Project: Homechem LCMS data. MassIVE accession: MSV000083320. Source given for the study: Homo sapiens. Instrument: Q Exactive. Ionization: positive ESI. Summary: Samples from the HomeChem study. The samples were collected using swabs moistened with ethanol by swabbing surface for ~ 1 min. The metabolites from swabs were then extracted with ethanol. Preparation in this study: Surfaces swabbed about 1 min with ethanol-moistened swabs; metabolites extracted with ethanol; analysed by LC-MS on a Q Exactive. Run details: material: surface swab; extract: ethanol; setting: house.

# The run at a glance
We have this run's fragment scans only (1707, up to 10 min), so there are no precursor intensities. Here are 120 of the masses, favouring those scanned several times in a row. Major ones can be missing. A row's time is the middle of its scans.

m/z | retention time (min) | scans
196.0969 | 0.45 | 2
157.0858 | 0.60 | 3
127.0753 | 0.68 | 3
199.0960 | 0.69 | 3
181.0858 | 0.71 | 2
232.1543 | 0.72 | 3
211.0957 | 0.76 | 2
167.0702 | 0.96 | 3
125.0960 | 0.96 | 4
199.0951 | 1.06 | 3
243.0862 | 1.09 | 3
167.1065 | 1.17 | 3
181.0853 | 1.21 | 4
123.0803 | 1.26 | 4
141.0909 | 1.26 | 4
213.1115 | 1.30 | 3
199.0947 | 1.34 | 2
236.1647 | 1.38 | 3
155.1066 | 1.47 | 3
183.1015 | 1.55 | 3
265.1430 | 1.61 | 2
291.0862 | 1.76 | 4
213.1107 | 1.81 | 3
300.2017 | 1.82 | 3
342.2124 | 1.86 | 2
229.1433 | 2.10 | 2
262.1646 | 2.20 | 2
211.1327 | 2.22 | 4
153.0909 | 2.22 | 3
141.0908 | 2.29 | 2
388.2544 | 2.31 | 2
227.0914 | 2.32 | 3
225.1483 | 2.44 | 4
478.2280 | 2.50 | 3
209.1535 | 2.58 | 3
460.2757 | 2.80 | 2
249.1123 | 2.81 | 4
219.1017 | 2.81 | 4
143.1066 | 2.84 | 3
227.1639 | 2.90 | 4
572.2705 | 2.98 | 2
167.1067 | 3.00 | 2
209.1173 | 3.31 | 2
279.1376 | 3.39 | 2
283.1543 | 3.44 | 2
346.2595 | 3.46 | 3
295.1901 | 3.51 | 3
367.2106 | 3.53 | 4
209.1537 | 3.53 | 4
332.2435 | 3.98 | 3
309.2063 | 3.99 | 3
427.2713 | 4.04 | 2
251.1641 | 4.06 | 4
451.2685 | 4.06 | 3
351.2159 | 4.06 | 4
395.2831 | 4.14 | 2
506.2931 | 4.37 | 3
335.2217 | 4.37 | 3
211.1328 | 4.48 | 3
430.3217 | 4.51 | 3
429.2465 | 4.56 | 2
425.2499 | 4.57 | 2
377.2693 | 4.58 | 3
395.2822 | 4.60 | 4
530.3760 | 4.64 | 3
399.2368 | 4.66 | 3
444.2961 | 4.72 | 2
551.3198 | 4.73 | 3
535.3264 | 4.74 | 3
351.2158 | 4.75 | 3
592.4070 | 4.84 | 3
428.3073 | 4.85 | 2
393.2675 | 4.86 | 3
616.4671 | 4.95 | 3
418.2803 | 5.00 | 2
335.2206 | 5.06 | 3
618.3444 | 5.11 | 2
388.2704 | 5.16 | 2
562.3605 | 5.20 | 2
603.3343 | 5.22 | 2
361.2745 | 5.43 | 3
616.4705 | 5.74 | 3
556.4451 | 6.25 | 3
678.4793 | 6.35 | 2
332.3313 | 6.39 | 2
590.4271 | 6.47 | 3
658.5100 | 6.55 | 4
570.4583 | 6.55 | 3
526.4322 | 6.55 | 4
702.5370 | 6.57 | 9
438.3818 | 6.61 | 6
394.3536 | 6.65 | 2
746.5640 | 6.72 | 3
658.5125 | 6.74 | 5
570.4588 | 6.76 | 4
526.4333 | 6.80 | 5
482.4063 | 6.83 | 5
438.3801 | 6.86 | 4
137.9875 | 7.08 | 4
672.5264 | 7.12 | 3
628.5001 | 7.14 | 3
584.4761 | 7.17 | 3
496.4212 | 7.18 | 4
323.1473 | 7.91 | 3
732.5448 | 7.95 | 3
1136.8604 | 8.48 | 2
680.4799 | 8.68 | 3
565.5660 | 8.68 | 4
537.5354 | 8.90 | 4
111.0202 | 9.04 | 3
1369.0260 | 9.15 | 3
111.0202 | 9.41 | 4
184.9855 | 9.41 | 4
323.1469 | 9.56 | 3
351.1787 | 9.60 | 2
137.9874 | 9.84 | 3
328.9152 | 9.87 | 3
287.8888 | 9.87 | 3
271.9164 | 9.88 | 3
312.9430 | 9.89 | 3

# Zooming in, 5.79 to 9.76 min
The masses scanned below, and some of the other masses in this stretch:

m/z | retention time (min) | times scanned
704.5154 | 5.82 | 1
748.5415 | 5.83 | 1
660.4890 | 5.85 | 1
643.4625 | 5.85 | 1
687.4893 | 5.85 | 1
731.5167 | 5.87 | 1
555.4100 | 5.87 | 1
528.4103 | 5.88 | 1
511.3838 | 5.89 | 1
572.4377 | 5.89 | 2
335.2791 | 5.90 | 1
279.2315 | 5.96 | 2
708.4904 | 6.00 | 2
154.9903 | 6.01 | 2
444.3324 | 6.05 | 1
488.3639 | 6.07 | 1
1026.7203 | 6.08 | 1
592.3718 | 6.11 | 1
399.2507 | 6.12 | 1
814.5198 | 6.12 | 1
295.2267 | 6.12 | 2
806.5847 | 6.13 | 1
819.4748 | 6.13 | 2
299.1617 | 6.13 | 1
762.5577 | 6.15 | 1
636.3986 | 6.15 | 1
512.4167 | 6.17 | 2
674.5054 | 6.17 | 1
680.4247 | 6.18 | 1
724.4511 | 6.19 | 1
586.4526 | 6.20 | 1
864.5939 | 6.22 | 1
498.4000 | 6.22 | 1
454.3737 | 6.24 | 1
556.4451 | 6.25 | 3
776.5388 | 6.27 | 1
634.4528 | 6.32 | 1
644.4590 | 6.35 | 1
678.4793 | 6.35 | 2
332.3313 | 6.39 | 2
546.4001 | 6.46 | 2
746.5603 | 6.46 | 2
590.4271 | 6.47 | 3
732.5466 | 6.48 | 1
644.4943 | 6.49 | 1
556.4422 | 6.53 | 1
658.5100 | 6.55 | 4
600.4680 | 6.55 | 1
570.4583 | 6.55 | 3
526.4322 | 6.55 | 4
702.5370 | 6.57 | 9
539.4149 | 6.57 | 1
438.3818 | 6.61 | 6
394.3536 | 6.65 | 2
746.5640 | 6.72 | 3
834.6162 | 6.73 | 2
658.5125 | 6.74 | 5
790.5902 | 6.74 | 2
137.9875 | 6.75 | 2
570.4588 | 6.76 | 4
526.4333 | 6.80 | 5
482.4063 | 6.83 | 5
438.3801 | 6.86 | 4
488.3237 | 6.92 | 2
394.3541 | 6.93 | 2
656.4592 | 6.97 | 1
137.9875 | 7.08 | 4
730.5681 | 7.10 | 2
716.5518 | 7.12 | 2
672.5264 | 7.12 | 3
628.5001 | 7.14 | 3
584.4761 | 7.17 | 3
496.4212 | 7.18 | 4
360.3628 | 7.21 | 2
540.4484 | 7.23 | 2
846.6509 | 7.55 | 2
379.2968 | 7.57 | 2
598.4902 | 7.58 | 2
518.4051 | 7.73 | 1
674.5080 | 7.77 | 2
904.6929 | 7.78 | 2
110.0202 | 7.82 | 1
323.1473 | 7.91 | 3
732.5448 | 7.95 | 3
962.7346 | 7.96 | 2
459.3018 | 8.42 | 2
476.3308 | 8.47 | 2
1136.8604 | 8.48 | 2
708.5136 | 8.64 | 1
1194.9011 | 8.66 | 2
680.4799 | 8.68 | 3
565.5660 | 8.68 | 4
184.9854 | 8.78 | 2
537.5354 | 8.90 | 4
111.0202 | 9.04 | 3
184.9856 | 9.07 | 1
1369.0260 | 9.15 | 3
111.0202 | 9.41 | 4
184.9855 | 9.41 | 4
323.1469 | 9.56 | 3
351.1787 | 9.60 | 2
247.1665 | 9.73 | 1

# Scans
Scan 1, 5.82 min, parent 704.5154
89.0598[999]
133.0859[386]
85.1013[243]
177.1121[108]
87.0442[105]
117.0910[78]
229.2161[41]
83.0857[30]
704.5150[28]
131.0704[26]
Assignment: Tentatively CCCCCCCCCCOCCOCCOCCOCCOCCOCCOCCOCCOCCOCCOCCOCCO or a related isomer (C34H70O13, [M+NH4]+). Confidence 0.54. Class: Organooxygen compounds.
Peak assignments: 704.5150 = C34H74NO13+ precursor | 229.2161 = C14H29O2+ | 177.1121 = C8H17O4+ | 133.0859 = C6H13O3+ | 117.0910 = C6H13O2+ | 89.0598 = C4H9O2+ | 87.0442 = C4H7O2+ | 85.1013 = C6H13+

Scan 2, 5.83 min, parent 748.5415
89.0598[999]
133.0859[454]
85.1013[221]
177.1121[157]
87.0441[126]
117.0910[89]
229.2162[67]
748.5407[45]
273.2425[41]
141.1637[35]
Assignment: Tentatively CCCCCCCCCCOCCOCCOCCOCCOCCOCCOCCOCCOCCOCCOCCOCCOCCO or a related isomer (C36H74O14, [M+NH4]+). Confidence 0.59. Class: Organooxygen compounds.
Peak assignments: 748.5407 = C36H78NO14+ precursor | 273.2425 = C16H33O3+ | 229.2162 = C14H29O2+ | 177.1121 = C8H17O4+ | 133.0859 = C6H13O3+ | 117.0910 = C6H13O2+ | 89.0598 = C4H9O2+ | 87.0441 = C4H7O2+ | 85.1013 = C6H13+

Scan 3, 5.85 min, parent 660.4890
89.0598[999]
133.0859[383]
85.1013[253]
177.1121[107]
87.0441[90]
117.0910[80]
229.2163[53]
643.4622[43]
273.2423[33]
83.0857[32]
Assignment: Tentatively CCCCCCCCCCOCCOCCOCCOCCOCCOCCOCCOCCOCCOCCOCCO or a related isomer (C32H66O12, [M+NH4]+). Confidence 0.59. Class: Organooxygen compounds.
Peak assignments: 643.4622 = C32H67O12+ (NH3 lost) | 229.2163 = C14H29O2+ | 177.1121 = C8H17O4+ | 133.0859 = C6H13O3+ | 117.0910 = C6H13O2+ | 89.0598 = C4H9O2+ | 87.0441 = C4H7O2+ | 85.1013 = C6H13+

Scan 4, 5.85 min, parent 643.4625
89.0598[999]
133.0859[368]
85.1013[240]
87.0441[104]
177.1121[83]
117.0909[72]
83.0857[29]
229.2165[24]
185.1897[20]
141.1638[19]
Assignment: Elutes with scan 3, and the two masses fit one molecule, C32H66O12, as [M+NH4]+ there and [M+H]+ here. That would make the ion C32H67O12+.
Peak assignments: 177.1121 = C8H17O4+ | 133.0859 = C6H13O3+ | 117.0909 = C6H13O2+ | 89.0598 = C4H9O2+ | 87.0441 = C4H7O2+ | 85.1013 = C6H13+

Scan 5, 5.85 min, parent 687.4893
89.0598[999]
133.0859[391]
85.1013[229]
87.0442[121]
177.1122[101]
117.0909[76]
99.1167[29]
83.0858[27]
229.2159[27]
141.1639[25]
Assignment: Elutes with scan 1, and the two masses fit one molecule, C34H70O13, as [M+NH4]+ there and [M+H]+ here. So this ion is probably C34H71O13+.
Peak assignments: 177.1122 = C8H17O4+ | 133.0859 = C6H13O3+ | 117.0909 = C6H13O2+ | 89.0598 = C4H9O2+ | 87.0442 = C4H7O2+ | 85.1013 = C6H13+

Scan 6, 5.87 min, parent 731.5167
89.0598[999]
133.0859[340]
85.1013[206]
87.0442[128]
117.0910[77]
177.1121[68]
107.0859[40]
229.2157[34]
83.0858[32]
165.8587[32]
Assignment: Appears at about the same time as scan 2, and together they fit one molecule, C36H74O14, as [M+NH4]+ there and [M+H]+ here. So this ion is probably C36H75O14+.
Structure candidates for C36H74O14 [M+H]+, most likely first: CCCCCCCCCCOCCOCCOCCOCCOCCOCCOCCOCCOCCOCCOCCOCCOCCO, p=0.48 | other, p=0.52
Peak assignments: 177.1121 = C8H17O4+ | 133.0859 = C6H13O3+ | 117.0910 = C6H13O2+ | 107.0859 = C8H11+ | 89.0598 = C4H9O2+ | 87.0442 = C4H7O2+ | 85.1013 = C6H13+

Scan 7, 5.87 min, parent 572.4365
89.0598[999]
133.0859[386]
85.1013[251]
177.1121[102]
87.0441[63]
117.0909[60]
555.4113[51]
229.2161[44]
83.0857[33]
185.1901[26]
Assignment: Tentatively CCCCCCCCCCOCCOCCOCCOCCOCCOCCOCCOCCOCCO or a related isomer (C28H58O10, [M+NH4]+). Confidence 0.52. Class: Organooxygen compounds.
Peak assignments: 555.4113 = C28H59O10+ (NH3 lost) | 229.2161 = C14H29O2+ | 177.1121 = C8H17O4+ | 133.0859 = C6H13O3+ | 117.0909 = C6H13O2+ | 89.0598 = C4H9O2+ | 87.0441 = C4H7O2+ | 85.1013 = C6H13+

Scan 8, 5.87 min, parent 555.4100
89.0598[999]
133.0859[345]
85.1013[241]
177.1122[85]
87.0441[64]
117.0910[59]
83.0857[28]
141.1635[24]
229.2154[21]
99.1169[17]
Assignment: Elutes with scan 7, and together they fit one molecule, C28H58O10, as [M+NH4]+ there and [M+H]+ here. So this ion is probably C28H59O10+.
Peak assignments: 177.1122 = C8H17O4+ | 133.0859 = C6H13O3+ | 117.0910 = C6H13O2+ | 89.0598 = C4H9O2+ | 87.0441 = C4H7O2+ | 85.1013 = C6H13+

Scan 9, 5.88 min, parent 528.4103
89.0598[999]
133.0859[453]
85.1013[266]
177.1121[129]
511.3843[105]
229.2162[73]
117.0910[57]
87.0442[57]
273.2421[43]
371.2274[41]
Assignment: [M+NH4]+ of C26H54O9; probably CCCCCCCCCCOCCOCCOCCOCCOCCOCCOCCOCCO or a near isomer. Confidence 0.70. Class: Organooxygen compounds.
Peak assignments: 511.3843 = C26H55O9+ (NH3 lost) | 371.2274 = C16H35O9+ | 273.2421 = C16H33O3+ | 229.2162 = C14H29O2+ | 177.1121 = C8H17O4+ | 133.0859 = C6H13O3+ | 117.0910 = C6H13O2+ | 89.0598 = C4H9O2+ | 87.0442 = C4H7O2+ | 85.1013 = C6H13+

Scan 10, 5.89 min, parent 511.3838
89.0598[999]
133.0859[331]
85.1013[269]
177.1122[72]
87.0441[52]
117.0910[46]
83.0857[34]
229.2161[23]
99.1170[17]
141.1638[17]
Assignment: Elutes with scan 9, and together they fit one molecule, C26H54O9, as [M+NH4]+ there and [M+H]+ here. So this ion is probably C26H55O9+.
Structure candidates for C26H54O9 [M+H]+, most likely first: CCCCCCCCCCOCCOCCOCCOCCOCCOCCOCCOCCO, p=0.32 | CC(C)CCCCCCCOCCOCCOCCOCCOCCOCCOCCOCCO, p=0.03 | other, p=0.65
Peak assignments: 177.1122 = C8H17O4+ | 133.0859 = C6H13O3+ | 117.0910 = C6H13O2+ | 89.0598 = C4H9O2+ | 87.0441 = C4H7O2+ | 85.1013 = C6H13+

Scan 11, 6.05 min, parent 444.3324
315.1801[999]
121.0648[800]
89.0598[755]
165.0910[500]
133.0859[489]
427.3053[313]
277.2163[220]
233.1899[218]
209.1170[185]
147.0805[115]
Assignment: Likely CC(C)(C)CC(C)(C)c1ccc(OCCOCCOCCOCCOCCO)cc1 (C24H42O6, [M+NH4]+). Confidence 0.76. Class: Benzene and substituted derivatives.
Structure candidates for C24H42O6 [M+NH4]+, most likely first: CC(C)(C)CC(C)(C)c1ccc(OCCOCCOCCOCCOCCO)cc1, p=0.76 | other, p=0.24
Peak assignments: 427.3053 = C24H43O6+ (NH3 lost) | 315.1801 = C16H27O6+ from *c1ccc(OCCOCCOCCOCCOCCO)cc1 | 233.1899 = C16H25O+ from *CCOc1ccc(C(C)(C)CC(C)(C)C)cc1 | 209.1170 = C12H17O3+ | 165.0910 = C10H13O2+ | 147.0805 = C10H11O+ | 121.0648 = C8H9O+

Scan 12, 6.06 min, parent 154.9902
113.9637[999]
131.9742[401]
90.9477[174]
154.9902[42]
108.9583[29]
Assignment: Reads as inorganic or metal-containing ion. Confidence 0.80.

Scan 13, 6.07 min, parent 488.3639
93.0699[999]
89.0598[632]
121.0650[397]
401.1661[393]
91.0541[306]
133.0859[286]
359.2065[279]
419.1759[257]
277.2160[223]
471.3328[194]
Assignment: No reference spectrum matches. No confident formula. Fragments with one fitting formula: 133.0859 C6H13O3+, 121.0650 C8H9O+, 93.0699 C7H9+, 91.0541 C7H7+, 89.0598 C4H9O2+. Commonly read as 133.0859 (polyethylene glycol unit), 91.0541 (benzyl or tropylium), 89.0598 (polyethylene glycol unit), though other structures fit.

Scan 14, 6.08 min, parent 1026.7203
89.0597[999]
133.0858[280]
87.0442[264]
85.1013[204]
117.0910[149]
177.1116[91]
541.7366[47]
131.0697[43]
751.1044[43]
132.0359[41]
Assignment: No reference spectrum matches. No confident formula. Fragments with one fitting formula: 133.0858 C6H13O3+, 117.0910 C6H13O2+, 89.0597 C4H9O2+, 87.0442 C4H7O2+, 85.1013 C6H13+. Commonly read as 133.0858 (polyethylene glycol unit), 89.0597 (polyethylene glycol unit), though other structures fit.

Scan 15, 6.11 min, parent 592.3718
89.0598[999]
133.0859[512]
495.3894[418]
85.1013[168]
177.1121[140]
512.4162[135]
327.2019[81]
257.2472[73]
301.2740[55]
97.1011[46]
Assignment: Tentatively CCCCCCCCCCCCOCCOCCOCCOCCOCCOCCOCCOS(=O)(=O)O or a related isomer (C26H54O11S, [M+NH4]+). Confidence 0.57. Class: Organic sulfuric acids and derivatives.
Peak assignments: 495.3894 = C26H55O8+ (H3NO3S lost) | 327.2019 = C14H31O8+ | 301.2740 = C18H37O3+ | 257.2472 = C16H33O2+ | 177.1121 = C8H17O4+ | 133.0859 = C6H13O3+ | 97.1011 = C7H13+ | 89.0598 = C4H9O2+ | 85.1013 = C6H13+

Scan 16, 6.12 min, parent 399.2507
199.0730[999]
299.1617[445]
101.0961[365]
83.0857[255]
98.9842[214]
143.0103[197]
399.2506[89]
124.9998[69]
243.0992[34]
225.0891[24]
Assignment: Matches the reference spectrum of Tri(butoxyethyl)phosphate. Formula C18H39O7P, ion [M+H]+, structure CCCCOCCOP(=O)(OCCOCCCC)OCCOCCCC. Class: Organic phosphoric acids and derivatives.
Peak assignments: 399.2506 = C18H40O7P+ precursor | 299.1617 = C12H28O6P+ from *OP(=O)(OCCOCCCC)OCCOCCCC | 243.0992 = C8H20O6P+ | 225.0891 = C8H18O5P+ | 199.0730 = C6H16O5P+ | 143.0103 = C2H8O5P+ | 124.9998 = C2H6O4P+ | 101.0961 = C6H13O+ from *CCOCCCC | 98.9842 = H4O4P+ | 83.0857 = C6H11+

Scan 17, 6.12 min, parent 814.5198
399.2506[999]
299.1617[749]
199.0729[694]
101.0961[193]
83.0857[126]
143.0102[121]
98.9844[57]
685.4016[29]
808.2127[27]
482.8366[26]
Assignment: Comes out with scan 16, and together they fit one molecule, C18H39O7P, as [M+H]+ there and [2M+NH4]+ here. Likely Tri(butoxyethyl)phosphate, CCCCOCCOP(=O)(OCCOCCCC)OCCOCCCC (C18H39O7P, [2M+NH4]+). Confidence 0.85. Class: Organic phosphoric acids and derivatives. Another ion of the same compound would help confirm this.
Peak assignments: 399.2506 = C18H40O7P+ | 299.1617 = C12H28O6P+ from *OP(=O)(OCCOCCCC)OCCOCCCC | 199.0729 = C6H16O5P+ | 143.0102 = C2H8O5P+ | 101.0961 = C6H13O+ from *CCOCCCC | 98.9844 = H4O4P+ | 83.0857 = C6H11+

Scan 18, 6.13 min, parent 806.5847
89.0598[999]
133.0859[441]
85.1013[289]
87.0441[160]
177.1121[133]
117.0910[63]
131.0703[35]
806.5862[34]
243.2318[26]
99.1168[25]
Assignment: C39H84NO15+; most likely C39H80O15 as [M+NH4]+. No structure assigned. Confidence 0.72. Class: Organooxygen compounds.
Peak assignments: 806.5862 = C39H84NO15+ precursor | 177.1121 = C8H17O4+ | 133.0859 = C6H13O3+ | 117.0910 = C6H13O2+ | 89.0598 = C4H9O2+ | 87.0441 = C4H7O2+ | 85.1013 = C6H13+

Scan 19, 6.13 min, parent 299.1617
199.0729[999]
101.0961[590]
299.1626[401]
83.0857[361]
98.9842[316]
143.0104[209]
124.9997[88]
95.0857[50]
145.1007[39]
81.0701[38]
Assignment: Likely Bis(2-butoxyethyl) hydrogen phosphate, CCCCOCCOP(=O)(O)OCCOCCCC (C12H27O6P, [M+H]+). Confidence 0.79. Class: Organic phosphoric acids and derivatives.
Structure candidates for C12H27O6P [M+H]+, most likely first: Bis(2-butoxyethyl) hydrogen phosphate, CCCCOCCOP(=O)(O)OCCOCCCC, p=0.79 | other, p=0.21
Peak assignments: 299.1626 = C12H28O6P+ precursor | 199.0729 = C6H16O5P+ from *OP(=O)(O)OCCOCCCC | 143.0104 = C2H8O5P+ | 124.9997 = C2H6O4P+ | 101.0961 = C6H13O+ from *CCOCCCC | 98.9842 = H4O4P+ | 95.0857 = C7H11+ | 83.0857 = C6H11+

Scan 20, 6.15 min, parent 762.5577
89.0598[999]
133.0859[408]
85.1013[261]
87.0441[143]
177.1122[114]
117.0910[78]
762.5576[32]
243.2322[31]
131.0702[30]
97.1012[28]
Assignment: Tentative composition C37H80NO14+. Confidence 0.60. Class: Organooxygen compounds.
Structure candidates for C37H76O14 [M+NH4]+, most likely first: CCCCCCCCCCOCC(C)OCCOCCOCCOCCOCCOCCOCCOCCOCCOCCOCCOCCO (in silico), p=0.12 | CCCCCCCCCCCOCCOCCOCCOCCOCCOCCOCCOCCOCCOCCOCCOCCOCCO, p=0.03 | other, p=0.85
Peak assignments: 762.5576 = C37H80NO14+ precursor | 177.1122 = C8H17O4+ | 133.0859 = C6H13O3+ | 117.0910 = C6H13O2+ | 89.0598 = C4H9O2+ | 87.0441 = C4H7O2+ | 85.1013 = C6H13+

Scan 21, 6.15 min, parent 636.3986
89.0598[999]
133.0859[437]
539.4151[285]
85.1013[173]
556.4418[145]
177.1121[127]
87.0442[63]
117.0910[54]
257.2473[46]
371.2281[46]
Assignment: [M+NH4]+ of C28H58O12S; probably CCCCCCCCCCCCOCCOCCOCCOCCOCCOCCOCCOCCOS(=O)(=O)O or a near isomer. Confidence 0.72. Class: Organic sulfuric acids and derivatives.
Peak assignments: 539.4151 = C28H59O9+ (H3NO3S lost) | 371.2281 = C16H35O9+ | 257.2473 = C16H33O2+ | 177.1121 = C8H17O4+ | 133.0859 = C6H13O3+ | 117.0910 = C6H13O2+ | 89.0598 = C4H9O2+ | 87.0442 = C4H7O2+ | 85.1013 = C6H13+

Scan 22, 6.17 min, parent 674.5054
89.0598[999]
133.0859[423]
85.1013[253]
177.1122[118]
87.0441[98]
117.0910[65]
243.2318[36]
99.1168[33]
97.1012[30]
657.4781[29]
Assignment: Tentatively CCCCCCCCCCCOCCOCCOCCOCCOCCOCCOCCOCCOCCOCCOCCO or a related isomer (C33H68O12, [M+NH4]+). Confidence 0.62. Class: Organooxygen compounds.
Peak assignments: 177.1122 = C8H17O4+ | 133.0859 = C6H13O3+ | 117.0910 = C6H13O2+ | 89.0598 = C4H9O2+ | 87.0441 = C4H7O2+ | 85.1013 = C6H13+

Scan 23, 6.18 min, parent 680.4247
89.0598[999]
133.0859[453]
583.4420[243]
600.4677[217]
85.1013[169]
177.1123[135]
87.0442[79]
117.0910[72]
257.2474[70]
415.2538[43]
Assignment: Tentatively CCCCCCCCCCCCOCCOCCOCCOCCOCCOCCOCCOCCOCCOS(=O)(=O)O or a related isomer (C30H62O13S, [M+NH4]+). Confidence 0.58. Class: Organic sulfuric acids and derivatives.
Peak assignments: 583.4420 = C30H63O10+ (H3NO3S lost) | 415.2538 = C18H39O10+ | 257.2474 = C16H33O2+ | 177.1123 = C8H17O4+ | 133.0859 = C6H13O3+ | 117.0910 = C6H13O2+ | 89.0598 = C4H9O2+ | 87.0442 = C4H7O2+ | 85.1013 = C6H13+

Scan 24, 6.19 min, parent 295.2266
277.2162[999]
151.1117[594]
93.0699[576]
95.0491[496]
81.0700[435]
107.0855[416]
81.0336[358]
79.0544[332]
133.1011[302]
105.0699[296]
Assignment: C18H31O3+; most likely C18H30O3 as [M+H]+. No structure assigned. Confidence 0.97. Class: Fatty Acyls.
Peak assignments: 277.2162 = C18H29O2+ (H2O lost) | 151.1117 = C10H15O+ | 133.1011 = C10H13+ | 107.0855 = C8H11+ | 105.0699 = C8H9+ | 95.0491 = C6H7O+ | 93.0699 = C7H9+ | 81.0700 = C6H9+ | 81.0336 = C5H5O+ | 79.0544 = C6H7+

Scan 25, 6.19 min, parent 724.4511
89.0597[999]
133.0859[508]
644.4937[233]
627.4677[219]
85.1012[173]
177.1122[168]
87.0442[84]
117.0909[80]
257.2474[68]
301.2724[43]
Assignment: Tentatively CCCCCCCCCCCCOCCOCCOCCOCCOCCOCCOCCOCCOCCOCCOS(=O)(=O)O or a related isomer (C32H66O14S, [M+NH4]+). Confidence 0.66. Class: Organic sulfuric acids and derivatives.
Peak assignments: 627.4677 = C32H67O11+ (H3NO3S lost) | 257.2474 = C16H33O2+ | 177.1122 = C8H17O4+ | 133.0859 = C6H13O3+ | 117.0909 = C6H13O2+ | 89.0597 = C4H9O2+ | 87.0442 = C4H7O2+ | 85.1012 = C6H13+

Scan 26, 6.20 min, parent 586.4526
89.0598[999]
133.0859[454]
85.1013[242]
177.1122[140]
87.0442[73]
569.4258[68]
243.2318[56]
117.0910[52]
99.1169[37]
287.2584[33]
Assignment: [M+NH4]+ of C29H60O10; probably CCCCCCCCCCCOCCOCCOCCOCCOCCOCCOCCOCCOCCO or a near isomer. Confidence 0.70. Class: Organooxygen compounds.
Peak assignments: 569.4258 = C29H61O10+ (NH3 lost) | 243.2318 = C15H31O2+ | 177.1122 = C8H17O4+ | 133.0859 = C6H13O3+ | 117.0910 = C6H13O2+ | 89.0598 = C4H9O2+ | 87.0442 = C4H7O2+ | 85.1013 = C6H13+

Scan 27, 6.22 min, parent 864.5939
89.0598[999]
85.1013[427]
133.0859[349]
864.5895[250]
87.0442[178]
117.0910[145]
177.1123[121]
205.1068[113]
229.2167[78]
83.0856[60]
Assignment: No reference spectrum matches. No confident formula. Fragments with one fitting formula: 133.0859 C6H13O3+, 117.0910 C6H13O2+, 89.0598 C4H9O2+, 87.0442 C4H7O2+, 85.1013 C6H13+, 83.0856 C6H11+. Commonly read as 133.0859 (polyethylene glycol unit), 89.0598 (polyethylene glycol unit), though other structures fit.

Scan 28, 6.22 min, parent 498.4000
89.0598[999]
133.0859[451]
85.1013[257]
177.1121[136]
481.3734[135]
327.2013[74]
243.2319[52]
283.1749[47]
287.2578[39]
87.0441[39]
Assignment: Tentatively CCCCCCCCCCCOCCOCCOCCOCCOCCOCCOCCO or a related isomer (C25H52O8, [M+NH4]+). Confidence 0.56. Class: Organooxygen compounds.
Peak assignments: 481.3734 = C25H53O8+ (NH3 lost) | 327.2013 = C14H31O8+ | 283.1749 = C12H27O7+ | 243.2319 = C15H31O2+ | 177.1121 = C8H17O4+ | 133.0859 = C6H13O3+ | 89.0598 = C4H9O2+ | 85.1013 = C6H13+

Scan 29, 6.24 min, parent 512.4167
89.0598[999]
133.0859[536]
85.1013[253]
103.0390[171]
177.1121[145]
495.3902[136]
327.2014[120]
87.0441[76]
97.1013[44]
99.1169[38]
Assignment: [M+NH4]+ of C26H54O8; probably Dodecylheptaglycol, CCCCCCCCCCCCOCCOCCOCCOCCOCCOCCOCCO or a near isomer. Confidence 0.70. Class: Organooxygen compounds.
Peak assignments: 495.3902 = C26H55O8+ (NH3 lost) | 327.2014 = C14H31O8+ | 177.1121 = C8H17O4+ | 133.0859 = C6H13O3+ | 103.0390 = C4H7O3+ | 97.1013 = C7H13+ | 89.0598 = C4H9O2+ | 87.0441 = C4H7O2+ | 85.1013 = C6H13+

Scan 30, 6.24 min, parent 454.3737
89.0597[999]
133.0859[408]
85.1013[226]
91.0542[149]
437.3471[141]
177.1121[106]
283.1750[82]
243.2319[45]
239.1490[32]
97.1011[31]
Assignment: Tentatively CCCCCCCCCCCOCCOCCOCCOCCOCCOCCO or a related isomer (C23H48O7, [M+NH4]+). Confidence 0.66. Class: Organooxygen compounds.
Peak assignments: 437.3471 = C23H49O7+ (NH3 lost) | 283.1750 = C12H27O7+ | 243.2319 = C15H31O2+ | 177.1121 = C8H17O4+ | 133.0859 = C6H13O3+ | 91.0542 = C7H7+ | 89.0597 = C4H9O2+ | 85.1013 = C6H13+

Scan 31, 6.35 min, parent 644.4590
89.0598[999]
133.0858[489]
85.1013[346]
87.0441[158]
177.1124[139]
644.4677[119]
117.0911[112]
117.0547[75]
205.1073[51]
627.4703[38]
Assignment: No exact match. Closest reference: Polidocanol, CCCCCCCCCCCCOCCOCCOCCOCCOCCOCCOCCOCCOCCO ([M+NH4]+ 600.4681), shifted by +43.9898 (+CO2). 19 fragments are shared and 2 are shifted. That gives C31H62O12 ([M+NH4]+). Reads as a carboxyl group added. The link is tentative.
Peak assignments: 205.1073 = C9H17O5+ | 177.1124 = C8H17O4+ | 133.0858 = C6H13O3+ | 117.0911 = C6H13O2+ | 117.0547 = C5H9O3+ | 89.0598 = C4H9O2+ | 87.0441 = C4H7O2+ | 85.1013 = C6H13+

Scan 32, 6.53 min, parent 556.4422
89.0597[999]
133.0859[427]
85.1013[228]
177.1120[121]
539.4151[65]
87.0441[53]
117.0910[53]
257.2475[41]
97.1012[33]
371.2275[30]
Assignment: Tentatively Octaethylene glycol monododecyl ether, CCCCCCCCCCCCOCCOCCOCCOCCOCCOCCOCCOCCO or a related isomer (C28H58O9, [M+NH4]+). Confidence 0.58. Class: Organooxygen compounds.
Peak assignments: 539.4151 = C28H59O9+ (NH3 lost) | 257.2475 = C16H33O2+ | 177.1120 = C8H17O4+ | 133.0859 = C6H13O3+ | 117.0910 = C6H13O2+ | 89.0597 = C4H9O2+ | 87.0441 = C4H7O2+ | 85.1013 = C6H13+

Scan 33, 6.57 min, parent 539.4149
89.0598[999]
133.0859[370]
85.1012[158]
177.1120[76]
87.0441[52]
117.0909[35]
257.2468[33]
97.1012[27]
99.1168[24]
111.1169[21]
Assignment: Comes out with scan 32, and the two masses fit one molecule, C28H58O9, as [M+NH4]+ there and [M+H]+ here. The ion is then C28H59O9+.
Peak assignments: 177.1120 = C8H17O4+ | 133.0859 = C6H13O3+ | 89.0598 = C4H9O2+ | 87.0441 = C4H7O2+ | 85.1012 = C6H13+

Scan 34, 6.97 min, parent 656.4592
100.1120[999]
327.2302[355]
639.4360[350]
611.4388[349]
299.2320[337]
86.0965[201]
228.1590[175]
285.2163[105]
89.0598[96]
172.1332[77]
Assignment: C33H62N5O8+; most likely C33H58N4O8 as [M+NH4]+. No structure assigned. Confidence 0.98. Class: Peptidomimetics.
Structure candidates for C33H58N4O8 [M+NH4]+, most likely first: CC(C)CC1NC(=O)C(C(C)C)NC(=O)CC(C)COC(=O)C(CC(C)C)N(C)C(=O)C(C(C)C)NC(=O)C(C(C)C)OC1=O, p=0.16 | Sporidesmolide-I, CC(C)CC1N=C(O)C(C(C)C)N=C(O)C(C(C)C)OC(=O)C(CC(C)C)N(C)C(=O)C(C(C)C)N=C(O)C(C(C)C)OC1=O, p=0.07 | other, p=0.77
Peak assignments: 611.4388 = C32H59N4O7+ (CH3NO lost) | 327.2302 = C20H29N3O+• | 299.2320 = C16H31N2O3+ | 285.2163 = C15H29N2O3+ | 228.1590 = C12H22NO3+ | 172.1332 = C9H18NO2+ | 100.1120 = C6H14N+ | 86.0965 = C5H12N+

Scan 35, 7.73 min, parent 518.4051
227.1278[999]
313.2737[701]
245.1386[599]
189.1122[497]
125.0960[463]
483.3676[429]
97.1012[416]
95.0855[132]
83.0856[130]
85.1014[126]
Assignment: Composition C28H56NO7+; not identified further. Confidence 1.00. Class: Glycerolipids.
Peak assignments: 483.3676 = C28H51O6+ (H2O + NH3 lost) | 313.2737 = C19H37O3+ | 245.1386 = C12H21O5+ | 227.1278 = C12H19O4+ | 189.1122 = C9H17O4+ | 125.0960 = C8H13O+ | 97.1012 = C7H13+ | 95.0855 = C7H11+ | 85.1014 = C6H13+ | 83.0856 = C6H11+

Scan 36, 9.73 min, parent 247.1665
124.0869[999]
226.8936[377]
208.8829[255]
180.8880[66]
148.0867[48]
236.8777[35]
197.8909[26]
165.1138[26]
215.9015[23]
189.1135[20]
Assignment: Composition C12H19N6+; not identified further. Another ion of the same compound would help confirm this. Confidence 0.93.
Peak assignments: 148.0867 = C8H10N3+ (C4H9N3 lost) | 124.0869 = C6H10N3+

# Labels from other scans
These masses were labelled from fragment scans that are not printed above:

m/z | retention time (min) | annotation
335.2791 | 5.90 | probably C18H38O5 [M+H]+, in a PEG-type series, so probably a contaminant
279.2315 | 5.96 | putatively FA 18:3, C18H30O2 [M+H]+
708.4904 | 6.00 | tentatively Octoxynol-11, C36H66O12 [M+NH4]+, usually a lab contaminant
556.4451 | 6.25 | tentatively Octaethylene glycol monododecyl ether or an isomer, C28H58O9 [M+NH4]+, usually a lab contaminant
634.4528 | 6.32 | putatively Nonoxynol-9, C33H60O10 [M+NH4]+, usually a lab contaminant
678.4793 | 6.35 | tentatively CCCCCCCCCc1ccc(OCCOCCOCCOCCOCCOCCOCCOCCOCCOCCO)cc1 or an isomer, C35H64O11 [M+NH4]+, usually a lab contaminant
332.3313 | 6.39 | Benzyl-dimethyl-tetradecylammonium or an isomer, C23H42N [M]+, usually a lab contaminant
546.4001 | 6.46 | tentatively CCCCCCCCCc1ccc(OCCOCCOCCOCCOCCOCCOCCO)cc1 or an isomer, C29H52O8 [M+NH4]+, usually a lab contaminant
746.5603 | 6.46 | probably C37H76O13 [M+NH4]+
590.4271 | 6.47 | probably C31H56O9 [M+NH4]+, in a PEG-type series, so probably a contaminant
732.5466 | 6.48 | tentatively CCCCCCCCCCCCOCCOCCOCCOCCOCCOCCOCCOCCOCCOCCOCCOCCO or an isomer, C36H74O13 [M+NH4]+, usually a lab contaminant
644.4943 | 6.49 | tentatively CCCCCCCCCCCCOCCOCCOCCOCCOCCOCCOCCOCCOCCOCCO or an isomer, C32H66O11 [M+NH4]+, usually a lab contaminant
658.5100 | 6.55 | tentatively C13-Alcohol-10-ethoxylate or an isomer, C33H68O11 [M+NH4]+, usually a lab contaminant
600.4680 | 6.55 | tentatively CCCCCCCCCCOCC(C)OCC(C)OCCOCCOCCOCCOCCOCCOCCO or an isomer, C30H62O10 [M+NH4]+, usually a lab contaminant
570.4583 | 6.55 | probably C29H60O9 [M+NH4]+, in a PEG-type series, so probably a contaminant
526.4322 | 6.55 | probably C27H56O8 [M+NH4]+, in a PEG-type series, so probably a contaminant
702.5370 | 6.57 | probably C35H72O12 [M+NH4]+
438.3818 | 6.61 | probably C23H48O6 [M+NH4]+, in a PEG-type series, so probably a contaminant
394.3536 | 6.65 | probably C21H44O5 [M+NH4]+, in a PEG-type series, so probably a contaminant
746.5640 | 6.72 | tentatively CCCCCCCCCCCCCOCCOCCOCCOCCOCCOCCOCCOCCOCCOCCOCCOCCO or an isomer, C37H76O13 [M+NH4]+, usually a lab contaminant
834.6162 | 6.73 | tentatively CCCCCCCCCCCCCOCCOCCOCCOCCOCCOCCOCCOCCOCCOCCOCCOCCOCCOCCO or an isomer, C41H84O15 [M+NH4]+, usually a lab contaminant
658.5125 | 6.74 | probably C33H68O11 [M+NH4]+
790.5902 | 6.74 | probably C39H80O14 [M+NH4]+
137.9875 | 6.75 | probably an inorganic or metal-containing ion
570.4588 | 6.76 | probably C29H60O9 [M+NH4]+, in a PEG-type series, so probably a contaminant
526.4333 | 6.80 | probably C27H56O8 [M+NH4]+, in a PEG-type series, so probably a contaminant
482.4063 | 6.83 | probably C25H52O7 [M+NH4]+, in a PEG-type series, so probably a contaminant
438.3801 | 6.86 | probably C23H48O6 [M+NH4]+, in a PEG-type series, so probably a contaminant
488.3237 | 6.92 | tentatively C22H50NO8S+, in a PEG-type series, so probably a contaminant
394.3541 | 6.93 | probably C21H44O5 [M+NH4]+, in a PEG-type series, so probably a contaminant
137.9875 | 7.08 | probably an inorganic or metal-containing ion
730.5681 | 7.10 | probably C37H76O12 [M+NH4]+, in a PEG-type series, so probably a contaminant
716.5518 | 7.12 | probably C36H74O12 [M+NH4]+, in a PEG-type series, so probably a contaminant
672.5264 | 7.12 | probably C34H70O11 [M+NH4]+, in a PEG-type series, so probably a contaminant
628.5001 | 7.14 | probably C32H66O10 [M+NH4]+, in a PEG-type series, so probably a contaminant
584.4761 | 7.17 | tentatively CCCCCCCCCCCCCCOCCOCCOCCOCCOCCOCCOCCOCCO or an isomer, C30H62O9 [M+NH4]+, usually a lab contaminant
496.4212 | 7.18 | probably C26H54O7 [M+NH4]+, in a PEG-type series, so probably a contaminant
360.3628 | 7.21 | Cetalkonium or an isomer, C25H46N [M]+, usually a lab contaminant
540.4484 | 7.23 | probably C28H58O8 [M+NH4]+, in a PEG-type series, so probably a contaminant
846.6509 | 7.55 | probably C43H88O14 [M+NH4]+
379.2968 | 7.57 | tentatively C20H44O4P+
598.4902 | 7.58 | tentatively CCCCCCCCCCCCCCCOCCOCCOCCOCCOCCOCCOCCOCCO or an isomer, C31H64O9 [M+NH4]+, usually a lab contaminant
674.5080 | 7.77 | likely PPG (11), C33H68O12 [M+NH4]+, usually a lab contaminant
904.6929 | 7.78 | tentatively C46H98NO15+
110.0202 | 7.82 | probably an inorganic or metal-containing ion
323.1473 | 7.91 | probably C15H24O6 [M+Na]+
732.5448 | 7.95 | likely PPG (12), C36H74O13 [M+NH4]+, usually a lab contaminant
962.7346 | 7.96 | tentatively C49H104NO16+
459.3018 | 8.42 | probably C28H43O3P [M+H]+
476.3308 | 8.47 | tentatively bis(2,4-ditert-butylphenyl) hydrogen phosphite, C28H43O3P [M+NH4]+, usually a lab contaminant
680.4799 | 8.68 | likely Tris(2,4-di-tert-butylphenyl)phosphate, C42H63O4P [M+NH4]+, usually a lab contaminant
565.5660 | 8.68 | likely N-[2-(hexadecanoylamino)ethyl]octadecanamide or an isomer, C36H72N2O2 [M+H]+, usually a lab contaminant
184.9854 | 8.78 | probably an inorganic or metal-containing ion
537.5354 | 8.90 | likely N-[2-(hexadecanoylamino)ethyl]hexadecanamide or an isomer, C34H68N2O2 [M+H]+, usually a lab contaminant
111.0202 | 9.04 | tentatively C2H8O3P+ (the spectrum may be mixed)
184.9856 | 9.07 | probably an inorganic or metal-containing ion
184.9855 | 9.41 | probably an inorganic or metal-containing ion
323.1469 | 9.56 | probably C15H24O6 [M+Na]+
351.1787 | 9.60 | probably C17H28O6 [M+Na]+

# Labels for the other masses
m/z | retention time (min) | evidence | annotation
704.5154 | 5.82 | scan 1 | tentatively CCCCCCCCCCOCCOCCOCCOCCOCCOCCOCCOCCOCCOCCOCCOCCO or an isomer, C34H70O13 [M+NH4]+, usually a lab contaminant
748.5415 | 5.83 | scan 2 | tentatively CCCCCCCCCCOCCOCCOCCOCCOCCOCCOCCOCCOCCOCCOCCOCCOCCO or an isomer, C36H74O14 [M+NH4]+, usually a lab contaminant
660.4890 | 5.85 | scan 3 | tentatively CCCCCCCCCCOCCOCCOCCOCCOCCOCCOCCOCCOCCOCCOCCO or an isomer, C32H66O12 [M+NH4]+, usually a lab contaminant
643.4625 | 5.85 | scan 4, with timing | probably [M+H]+ of the molecule that gives 660.4890 (tentatively CCCCCCCCCCOCCOCCOCCOCCOCCOCCOCCOCCOCCOCCOCCO or an isomer), usually a lab contaminant
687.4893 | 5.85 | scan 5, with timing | probably [M+H]+ of the molecule that gives 704.5154 (C34H70O13), usually a lab contaminant
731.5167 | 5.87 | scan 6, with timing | probably [M+H]+ of the molecule that gives 748.5415 (C36H74O14), usually a lab contaminant
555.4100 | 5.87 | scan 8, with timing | probably [M+H]+ of the molecule that gives 572.4377 (tentatively CCCCCCCCCCOCCOCCOCCOCCOCCOCCOCCOCCOCCO or an isomer), usually a lab contaminant
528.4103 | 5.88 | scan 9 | likely CCCCCCCCCCOCCOCCOCCOCCOCCOCCOCCOCCO or an isomer, C26H54O9 [M+NH4]+, usually a lab contaminant
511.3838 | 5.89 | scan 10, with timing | probably [M+H]+ of the molecule that gives 528.4103 (likely CCCCCCCCCCOCCOCCOCCOCCOCCOCCOCCOCCO or an isomer), usually a lab contaminant
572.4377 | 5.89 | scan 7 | tentatively CCCCCCCCCCOCCOCCOCCOCCOCCOCCOCCOCCOCCO or an isomer, C28H58O10 [M+NH4]+, usually a lab contaminant
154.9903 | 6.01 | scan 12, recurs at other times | probably an inorganic or metal-containing ion (perhaps background, or a peak's tail)
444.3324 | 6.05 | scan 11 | likely CC(C)(C)CC(C)(C)c1ccc(OCCOCCOCCOCCOCCO)cc1, C24H42O6 [M+NH4]+, usually a lab contaminant
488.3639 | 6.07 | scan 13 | no label
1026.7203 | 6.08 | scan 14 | no label
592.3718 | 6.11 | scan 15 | tentatively CCCCCCCCCCCCOCCOCCOCCOCCOCCOCCOCCOS(=O)(=O)O or an isomer, C26H54O11S [M+NH4]+, usually a lab contaminant
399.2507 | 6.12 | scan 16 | putatively Tri(butoxyethyl)phosphate, C18H39O7P [M+H]+, usually a lab contaminant
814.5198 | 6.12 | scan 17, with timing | probably [2M+NH4]+ of the molecule that gives 399.2507 (putatively Tri(butoxyethyl)phosphate), usually a lab contaminant
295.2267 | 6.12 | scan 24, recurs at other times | probably C18H30O3 [M+H]+ (perhaps background, or a peak's tail)
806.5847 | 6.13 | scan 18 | probably C39H80O15 [M+NH4]+, in a PEG-type series, so probably a contaminant
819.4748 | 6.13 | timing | probably [2M+Na]+ of the molecule that gives 399.2507 (putatively Tri(butoxyethyl)phosphate), usually a lab contaminant
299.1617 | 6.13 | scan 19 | likely Bis(2-butoxyethyl) hydrogen phosphate, C12H27O6P [M+H]+, usually a lab contaminant
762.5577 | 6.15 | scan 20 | tentatively C37H80NO14+, in a PEG-type series, so probably a contaminant
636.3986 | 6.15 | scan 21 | likely CCCCCCCCCCCCOCCOCCOCCOCCOCCOCCOCCOCCOS(=O)(=O)O or an isomer, C28H58O12S [M+NH4]+, usually a lab contaminant
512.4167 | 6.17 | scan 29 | likely Dodecylheptaglycol or an isomer, C26H54O8 [M+NH4]+, usually a lab contaminant
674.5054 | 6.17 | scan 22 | tentatively CCCCCCCCCCCOCCOCCOCCOCCOCCOCCOCCOCCOCCOCCOCCO or an isomer, C33H68O12 [M+NH4]+, usually a lab contaminant
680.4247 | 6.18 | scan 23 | tentatively CCCCCCCCCCCCOCCOCCOCCOCCOCCOCCOCCOCCOCCOS(=O)(=O)O or an isomer, C30H62O13S [M+NH4]+, usually a lab contaminant
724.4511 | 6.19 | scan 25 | tentatively CCCCCCCCCCCCOCCOCCOCCOCCOCCOCCOCCOCCOCCOCCOS(=O)(=O)O or an isomer, C32H66O14S [M+NH4]+, usually a lab contaminant
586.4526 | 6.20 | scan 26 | likely CCCCCCCCCCCOCCOCCOCCOCCOCCOCCOCCOCCOCCO or an isomer, C29H60O10 [M+NH4]+, usually a lab contaminant
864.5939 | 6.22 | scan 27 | no label
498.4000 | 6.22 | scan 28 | tentatively CCCCCCCCCCCOCCOCCOCCOCCOCCOCCOCCO or an isomer, C25H52O8 [M+NH4]+, usually a lab contaminant
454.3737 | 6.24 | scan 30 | tentatively CCCCCCCCCCCOCCOCCOCCOCCOCCOCCO or an isomer, C23H48O7 [M+NH4]+, usually a lab contaminant
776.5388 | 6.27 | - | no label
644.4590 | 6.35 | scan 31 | probably C31H62O12 [M+NH4]+
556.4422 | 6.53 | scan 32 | tentatively Octaethylene glycol monododecyl ether or an isomer, C28H58O9 [M+NH4]+, usually a lab contaminant
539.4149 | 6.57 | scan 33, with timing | probably [M+H]+ of the molecule that gives 556.4422 (tentatively Octaethylene glycol monododecyl ether or an isomer), usually a lab contaminant
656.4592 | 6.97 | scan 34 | probably C33H58N4O8 [M+NH4]+
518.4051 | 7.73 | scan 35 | C28H56NO7+
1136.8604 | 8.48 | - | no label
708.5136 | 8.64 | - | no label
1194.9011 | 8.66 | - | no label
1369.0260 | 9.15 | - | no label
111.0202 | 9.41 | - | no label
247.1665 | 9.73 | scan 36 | probably C12H19N6+

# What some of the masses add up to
- At 5.82 min, 2 masses probably come from one molecule, tentatively CCCCCCCCCCOCCOCCOCCOCCOCCOCCOCCOCCOCCOCCOCCOCCO or an isomer (C34H70O13), usually a lab contaminant: 704.5154 [M+NH4]+ and 687.4893 [M+H]+.
- At 5.83 min, 2 masses probably come from one molecule, tentatively CCCCCCCCCCOCCOCCOCCOCCOCCOCCOCCOCCOCCOCCOCCOCCOCCO or an isomer (C36H74O14), usually a lab contaminant: 748.5415 [M+NH4]+ and 731.5167 [M+H]+.
- At 5.85 min, 2 masses probably come from one molecule, tentatively CCCCCCCCCCOCCOCCOCCOCCOCCOCCOCCOCCOCCOCCOCCO or an isomer (C32H66O12), usually a lab contaminant: 660.4890 [M+NH4]+ and 643.4625 [M+H]+.
- At 5.88 min, 2 masses probably come from one molecule, likely CCCCCCCCCCOCCOCCOCCOCCOCCOCCOCCOCCO or an isomer (C26H54O9), usually a lab contaminant: 528.4103 [M+NH4]+ and 511.3838 [M+H]+.
- At 5.89 min, 2 masses probably come from one molecule, tentatively CCCCCCCCCCOCCOCCOCCOCCOCCOCCOCCOCCOCCO or an isomer (C28H58O10), usually a lab contaminant: 572.4377 [M+NH4]+ and 555.4100 [M+H]+.
- At 6.12 min, 3 masses probably come from one molecule, putatively Tri(butoxyethyl)phosphate (C18H39O7P), usually a lab contaminant: 399.2507 [M+H]+, 819.4748 [2M+Na]+ and 814.5198 [2M+NH4]+.
- At 6.53 min, 2 masses probably come from one molecule, tentatively Octaethylene glycol monododecyl ether or an isomer (C28H58O9), usually a lab contaminant: 556.4422 [M+NH4]+ and 539.4149 [M+H]+.